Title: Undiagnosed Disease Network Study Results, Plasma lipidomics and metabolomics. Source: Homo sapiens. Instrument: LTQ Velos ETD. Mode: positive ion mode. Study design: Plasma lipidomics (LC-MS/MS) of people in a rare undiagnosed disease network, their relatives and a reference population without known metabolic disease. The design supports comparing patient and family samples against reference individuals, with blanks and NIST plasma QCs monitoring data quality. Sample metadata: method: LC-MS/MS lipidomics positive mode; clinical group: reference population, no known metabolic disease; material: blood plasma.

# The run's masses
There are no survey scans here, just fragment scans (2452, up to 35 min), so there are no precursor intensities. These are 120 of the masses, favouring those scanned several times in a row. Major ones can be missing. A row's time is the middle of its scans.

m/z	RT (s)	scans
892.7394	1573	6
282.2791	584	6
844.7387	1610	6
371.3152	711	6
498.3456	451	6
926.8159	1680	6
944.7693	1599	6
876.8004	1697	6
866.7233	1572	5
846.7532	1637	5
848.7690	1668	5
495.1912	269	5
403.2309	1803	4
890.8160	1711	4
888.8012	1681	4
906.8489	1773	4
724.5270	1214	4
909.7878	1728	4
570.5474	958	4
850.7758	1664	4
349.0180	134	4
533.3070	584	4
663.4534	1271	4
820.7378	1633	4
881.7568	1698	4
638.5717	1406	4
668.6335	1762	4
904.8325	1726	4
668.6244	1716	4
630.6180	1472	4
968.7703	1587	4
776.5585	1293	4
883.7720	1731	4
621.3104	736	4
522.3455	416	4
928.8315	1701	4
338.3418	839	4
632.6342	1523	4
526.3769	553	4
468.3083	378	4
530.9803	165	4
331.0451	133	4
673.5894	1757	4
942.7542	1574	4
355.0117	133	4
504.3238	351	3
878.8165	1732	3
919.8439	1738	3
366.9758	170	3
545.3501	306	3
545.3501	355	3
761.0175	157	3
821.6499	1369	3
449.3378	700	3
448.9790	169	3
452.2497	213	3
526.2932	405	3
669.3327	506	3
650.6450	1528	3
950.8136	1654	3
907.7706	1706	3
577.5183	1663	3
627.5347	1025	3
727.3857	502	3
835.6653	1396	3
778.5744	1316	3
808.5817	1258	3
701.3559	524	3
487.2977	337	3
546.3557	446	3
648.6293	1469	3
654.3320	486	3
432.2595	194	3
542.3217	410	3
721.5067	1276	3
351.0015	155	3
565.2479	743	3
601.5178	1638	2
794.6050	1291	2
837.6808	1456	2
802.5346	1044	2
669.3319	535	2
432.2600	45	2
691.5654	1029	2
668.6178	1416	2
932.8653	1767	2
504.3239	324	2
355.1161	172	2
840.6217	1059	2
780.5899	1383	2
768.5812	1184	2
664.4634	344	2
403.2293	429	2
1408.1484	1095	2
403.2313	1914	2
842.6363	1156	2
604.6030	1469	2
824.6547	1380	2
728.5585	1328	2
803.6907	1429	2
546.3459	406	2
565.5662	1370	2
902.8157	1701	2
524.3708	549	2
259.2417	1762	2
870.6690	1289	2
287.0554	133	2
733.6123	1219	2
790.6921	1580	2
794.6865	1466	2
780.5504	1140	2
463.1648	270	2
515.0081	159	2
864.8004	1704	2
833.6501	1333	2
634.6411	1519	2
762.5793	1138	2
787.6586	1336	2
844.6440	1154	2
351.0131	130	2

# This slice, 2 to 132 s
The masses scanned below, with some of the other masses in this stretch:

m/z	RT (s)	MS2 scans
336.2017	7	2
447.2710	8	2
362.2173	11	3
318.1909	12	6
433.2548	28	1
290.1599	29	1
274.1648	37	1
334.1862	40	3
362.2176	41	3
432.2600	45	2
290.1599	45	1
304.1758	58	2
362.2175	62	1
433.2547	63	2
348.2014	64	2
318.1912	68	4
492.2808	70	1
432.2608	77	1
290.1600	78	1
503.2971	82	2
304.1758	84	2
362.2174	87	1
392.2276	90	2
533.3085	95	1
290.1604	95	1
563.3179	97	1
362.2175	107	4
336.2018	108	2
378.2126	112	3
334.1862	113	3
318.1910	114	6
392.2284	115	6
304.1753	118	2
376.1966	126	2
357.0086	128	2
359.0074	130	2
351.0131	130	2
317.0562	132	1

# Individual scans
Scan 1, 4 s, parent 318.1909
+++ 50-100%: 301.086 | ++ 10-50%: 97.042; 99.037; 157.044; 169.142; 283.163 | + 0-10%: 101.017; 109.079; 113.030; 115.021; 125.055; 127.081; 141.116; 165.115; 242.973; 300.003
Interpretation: Ion formula C15H28NO6+; adduct and structure open. A better scan would help confirm this. Much of the strong signal is not assigned to this ion.

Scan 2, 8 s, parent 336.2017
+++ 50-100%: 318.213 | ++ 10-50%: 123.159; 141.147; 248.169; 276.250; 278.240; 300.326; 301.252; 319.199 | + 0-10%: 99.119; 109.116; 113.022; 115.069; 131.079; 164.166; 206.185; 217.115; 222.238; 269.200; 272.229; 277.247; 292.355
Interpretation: Best ion formula, uncertain: C15H30NO7+. This ion alone may not settle the call.

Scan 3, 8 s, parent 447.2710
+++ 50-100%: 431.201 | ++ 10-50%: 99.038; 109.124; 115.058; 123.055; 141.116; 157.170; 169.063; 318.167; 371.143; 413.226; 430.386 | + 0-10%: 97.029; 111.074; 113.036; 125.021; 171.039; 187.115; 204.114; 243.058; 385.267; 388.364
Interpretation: Low-mass fragments fit 157.170 C9H21N2+, 123.055 C6H7N2O+, 97.029 C5H5O2+.

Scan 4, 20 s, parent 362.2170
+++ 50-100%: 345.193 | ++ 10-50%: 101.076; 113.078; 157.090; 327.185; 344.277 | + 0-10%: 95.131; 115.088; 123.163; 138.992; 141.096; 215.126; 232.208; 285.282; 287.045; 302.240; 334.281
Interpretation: Ion formula C17H32NO7+; adduct and structure open. A better scan would help confirm this.

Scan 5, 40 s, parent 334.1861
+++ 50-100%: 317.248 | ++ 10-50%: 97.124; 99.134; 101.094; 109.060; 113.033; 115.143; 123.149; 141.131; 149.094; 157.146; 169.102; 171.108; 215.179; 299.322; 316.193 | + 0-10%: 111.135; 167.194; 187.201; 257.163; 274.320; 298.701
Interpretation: Best ion formula, uncertain: C15H28NO7+. A better scan would help confirm this. Much of the strong signal is not assigned to this ion.

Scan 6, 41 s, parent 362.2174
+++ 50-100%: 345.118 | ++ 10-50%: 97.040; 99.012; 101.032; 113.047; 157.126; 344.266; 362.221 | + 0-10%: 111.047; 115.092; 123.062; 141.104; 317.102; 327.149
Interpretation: Ion formula C17H32NO7+; adduct and structure open. A better scan would help confirm this. Much of the strong signal is not assigned to this ion.

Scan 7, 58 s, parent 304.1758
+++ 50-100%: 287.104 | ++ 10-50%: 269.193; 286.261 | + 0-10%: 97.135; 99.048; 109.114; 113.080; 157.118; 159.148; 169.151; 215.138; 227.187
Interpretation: Best ion formula, uncertain: C14H26NO6+. A better scan would help confirm this. Much of the strong signal is not assigned to this ion.

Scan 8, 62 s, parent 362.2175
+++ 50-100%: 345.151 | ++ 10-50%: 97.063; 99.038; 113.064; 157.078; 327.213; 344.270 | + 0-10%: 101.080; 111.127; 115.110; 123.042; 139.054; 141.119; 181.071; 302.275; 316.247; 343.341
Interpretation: Ion formula C17H32NO7+; adduct and structure open. A better scan would help confirm this. Much of the strong signal is not assigned to this ion.

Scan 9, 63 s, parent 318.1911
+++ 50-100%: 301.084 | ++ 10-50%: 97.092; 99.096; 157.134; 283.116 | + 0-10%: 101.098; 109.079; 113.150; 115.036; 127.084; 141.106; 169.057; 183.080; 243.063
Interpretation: Ion formula C15H28NO6+; adduct and structure open. A better scan would help confirm this. Much of the strong signal is not assigned to this ion.

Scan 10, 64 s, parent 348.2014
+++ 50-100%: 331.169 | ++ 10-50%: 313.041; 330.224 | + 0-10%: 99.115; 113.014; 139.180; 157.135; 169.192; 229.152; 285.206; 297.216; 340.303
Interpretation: Best ion formula, uncertain: C16H30NO7+. A better scan would help confirm this. Much of the strong signal is not assigned to this ion.

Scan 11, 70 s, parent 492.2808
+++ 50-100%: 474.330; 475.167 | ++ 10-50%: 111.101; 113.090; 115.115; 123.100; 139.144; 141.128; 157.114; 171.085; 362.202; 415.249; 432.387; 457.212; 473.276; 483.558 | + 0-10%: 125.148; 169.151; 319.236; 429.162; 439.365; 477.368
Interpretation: Best ion formula, uncertain: C23H42NO10+. A better scan would help confirm this. Much of the strong signal is not assigned to this ion.

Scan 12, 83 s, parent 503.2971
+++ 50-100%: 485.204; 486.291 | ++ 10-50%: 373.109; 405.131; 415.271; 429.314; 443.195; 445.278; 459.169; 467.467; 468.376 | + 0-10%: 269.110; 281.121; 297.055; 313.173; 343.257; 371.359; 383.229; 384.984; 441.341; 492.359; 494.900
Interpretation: Best ion formula, uncertain: C27H44NaO7+.

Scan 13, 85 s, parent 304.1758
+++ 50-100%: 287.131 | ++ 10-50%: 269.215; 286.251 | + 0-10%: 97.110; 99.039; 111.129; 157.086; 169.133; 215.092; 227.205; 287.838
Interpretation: Best ion formula, uncertain: C14H26NO6+. A better scan would help confirm this. Much of the strong signal is not assigned to this ion.

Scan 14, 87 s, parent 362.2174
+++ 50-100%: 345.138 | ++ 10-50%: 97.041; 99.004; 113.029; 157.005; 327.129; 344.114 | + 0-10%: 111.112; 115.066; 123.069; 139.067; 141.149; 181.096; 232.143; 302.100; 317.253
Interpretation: Ion formula C17H32NO7+; adduct and structure open. A better scan would help confirm this. Much of the strong signal is not assigned to this ion.

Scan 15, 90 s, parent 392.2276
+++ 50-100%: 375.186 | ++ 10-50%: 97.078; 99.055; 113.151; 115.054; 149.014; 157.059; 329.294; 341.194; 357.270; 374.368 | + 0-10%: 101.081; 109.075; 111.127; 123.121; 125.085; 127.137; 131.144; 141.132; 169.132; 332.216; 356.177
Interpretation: Low-mass fragments fit 115.054 C9H7+, 99.055 C4H7N2O+.

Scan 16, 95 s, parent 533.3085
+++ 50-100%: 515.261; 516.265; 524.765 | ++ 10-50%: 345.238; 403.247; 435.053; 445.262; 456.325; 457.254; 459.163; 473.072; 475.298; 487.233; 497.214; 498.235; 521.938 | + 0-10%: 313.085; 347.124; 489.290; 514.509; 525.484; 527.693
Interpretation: Best ion formula, uncertain: C30H45O8+. A better scan would help confirm this. Much of the strong signal is not assigned to this ion.

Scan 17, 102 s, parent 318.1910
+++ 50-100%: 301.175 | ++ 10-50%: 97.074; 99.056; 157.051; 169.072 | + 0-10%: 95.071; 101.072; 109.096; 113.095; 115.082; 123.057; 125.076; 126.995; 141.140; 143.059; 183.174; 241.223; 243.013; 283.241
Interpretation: Ion formula C15H28NO6+; adduct and structure open. A better scan would help confirm this. Much of the strong signal is not assigned to this ion.

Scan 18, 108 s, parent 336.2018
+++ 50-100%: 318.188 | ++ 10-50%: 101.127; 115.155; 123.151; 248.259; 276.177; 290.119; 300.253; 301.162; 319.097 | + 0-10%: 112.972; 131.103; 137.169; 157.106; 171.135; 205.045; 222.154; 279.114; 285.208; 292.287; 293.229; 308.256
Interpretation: Best ion formula, uncertain: C15H30NO7+. This ion alone may not settle the call.

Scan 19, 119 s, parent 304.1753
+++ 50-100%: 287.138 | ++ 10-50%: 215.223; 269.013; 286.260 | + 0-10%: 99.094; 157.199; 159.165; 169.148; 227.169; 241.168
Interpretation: Best ion formula, uncertain: C14H26NO6+. A better scan would help confirm this.

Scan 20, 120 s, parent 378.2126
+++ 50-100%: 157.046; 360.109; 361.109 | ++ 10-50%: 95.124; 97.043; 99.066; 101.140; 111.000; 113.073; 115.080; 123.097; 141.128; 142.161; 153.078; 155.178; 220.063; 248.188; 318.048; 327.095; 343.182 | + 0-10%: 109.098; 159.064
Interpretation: Low-mass fragments fit 141.128 C9H17O+.

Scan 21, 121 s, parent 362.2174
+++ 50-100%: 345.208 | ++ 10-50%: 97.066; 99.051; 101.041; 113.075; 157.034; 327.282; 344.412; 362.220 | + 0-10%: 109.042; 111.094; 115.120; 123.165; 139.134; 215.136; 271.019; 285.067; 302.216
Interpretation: Ion formula C17H32NO7+; adduct and structure open. A better scan would help confirm this. Much of the strong signal is not assigned to this ion.

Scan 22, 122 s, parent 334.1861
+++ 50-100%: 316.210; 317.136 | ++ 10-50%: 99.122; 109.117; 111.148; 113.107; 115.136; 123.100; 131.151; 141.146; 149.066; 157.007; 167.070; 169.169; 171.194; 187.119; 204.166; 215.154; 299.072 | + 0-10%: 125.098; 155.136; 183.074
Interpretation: Ion formula C15H28NO7+; adduct and structure open. A better scan would help confirm this. Much of the strong signal is not assigned to this ion.

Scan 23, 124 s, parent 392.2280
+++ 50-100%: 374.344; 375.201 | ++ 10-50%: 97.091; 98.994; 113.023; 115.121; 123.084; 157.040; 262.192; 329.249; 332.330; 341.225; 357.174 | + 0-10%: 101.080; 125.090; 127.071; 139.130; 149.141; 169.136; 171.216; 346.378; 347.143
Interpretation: Best ion formula, uncertain: C18H34NO8+. A better scan would help confirm this.

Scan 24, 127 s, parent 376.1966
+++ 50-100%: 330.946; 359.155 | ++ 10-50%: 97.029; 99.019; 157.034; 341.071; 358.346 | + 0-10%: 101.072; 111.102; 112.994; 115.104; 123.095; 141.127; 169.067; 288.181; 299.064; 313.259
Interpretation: Ion formula C17H30NO8+; adduct and structure open. A better scan would help confirm this. Much of the strong signal is not assigned to this ion.

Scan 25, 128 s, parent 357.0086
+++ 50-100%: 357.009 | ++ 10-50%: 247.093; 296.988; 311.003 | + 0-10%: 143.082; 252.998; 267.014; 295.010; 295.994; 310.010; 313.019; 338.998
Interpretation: Precursor loses CH2O2 to 311.003, C2H4O2 to 296.988. Low-mass fragments fit 143.082 C6H11N2O2+.

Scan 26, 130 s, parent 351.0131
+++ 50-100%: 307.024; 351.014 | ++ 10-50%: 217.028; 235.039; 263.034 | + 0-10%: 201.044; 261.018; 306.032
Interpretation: Likely iron adduct ion: FeC12H16O7Na+. (p = 0.79)

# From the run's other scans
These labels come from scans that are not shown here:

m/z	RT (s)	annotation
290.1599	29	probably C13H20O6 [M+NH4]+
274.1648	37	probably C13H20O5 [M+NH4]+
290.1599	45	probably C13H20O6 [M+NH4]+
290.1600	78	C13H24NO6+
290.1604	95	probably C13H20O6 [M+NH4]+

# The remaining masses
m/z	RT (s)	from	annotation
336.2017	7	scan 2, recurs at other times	tentatively C15H30NO7+ (perhaps background, or a peak's tail)
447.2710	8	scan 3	no label
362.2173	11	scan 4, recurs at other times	probably C17H32NO7+ (perhaps background, or a peak's tail)
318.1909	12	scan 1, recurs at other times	probably C15H28NO6+ (the spectrum may be mixed) (perhaps background, or a peak's tail)
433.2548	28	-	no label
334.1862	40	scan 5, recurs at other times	tentatively C15H28NO7+ (the spectrum may be mixed) (perhaps background, or a peak's tail)
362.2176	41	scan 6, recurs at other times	probably C17H32NO7+ (the spectrum may be mixed) (perhaps background, or a peak's tail)
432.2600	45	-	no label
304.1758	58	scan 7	tentatively C14H26NO6+ (the spectrum may be mixed)
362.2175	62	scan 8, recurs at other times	probably C17H32NO7+ (the spectrum may be mixed) (perhaps background, or a peak's tail)
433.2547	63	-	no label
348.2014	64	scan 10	tentatively C16H30NO7+ (the spectrum may be mixed)
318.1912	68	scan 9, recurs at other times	probably C15H28NO6+ (the spectrum may be mixed) (perhaps background, or a peak's tail)
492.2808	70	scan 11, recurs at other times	tentatively C23H42NO10+ (the spectrum may be mixed) (perhaps background, or a peak's tail)
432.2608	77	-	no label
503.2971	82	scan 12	tentatively C27H44NaO7+
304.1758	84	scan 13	tentatively C14H26NO6+ (the spectrum may be mixed)
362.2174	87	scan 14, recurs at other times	probably C17H32NO7+ (the spectrum may be mixed) (perhaps background, or a peak's tail)
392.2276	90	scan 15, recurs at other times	no label (perhaps background, or a peak's tail)
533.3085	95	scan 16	tentatively C30H45O8+ (the spectrum may be mixed)
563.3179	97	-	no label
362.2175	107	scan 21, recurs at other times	probably C17H32NO7+ (the spectrum may be mixed) (perhaps background, or a peak's tail)
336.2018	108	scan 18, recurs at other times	tentatively C15H30NO7+ (perhaps background, or a peak's tail)
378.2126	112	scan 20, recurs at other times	no label (perhaps background, or a peak's tail)
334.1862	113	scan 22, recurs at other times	probably C15H28NO7+ (the spectrum may be mixed) (perhaps background, or a peak's tail)
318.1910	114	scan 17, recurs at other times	probably C15H28NO6+ (the spectrum may be mixed) (perhaps background, or a peak's tail)
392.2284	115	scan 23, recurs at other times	tentatively C18H34NO8+ (perhaps background, or a peak's tail)
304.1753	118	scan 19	tentatively C14H26NO6+
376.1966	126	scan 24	probably C17H30NO8+ (the spectrum may be mixed)
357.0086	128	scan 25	no label
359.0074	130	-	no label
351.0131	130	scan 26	probably an iron adduct ion
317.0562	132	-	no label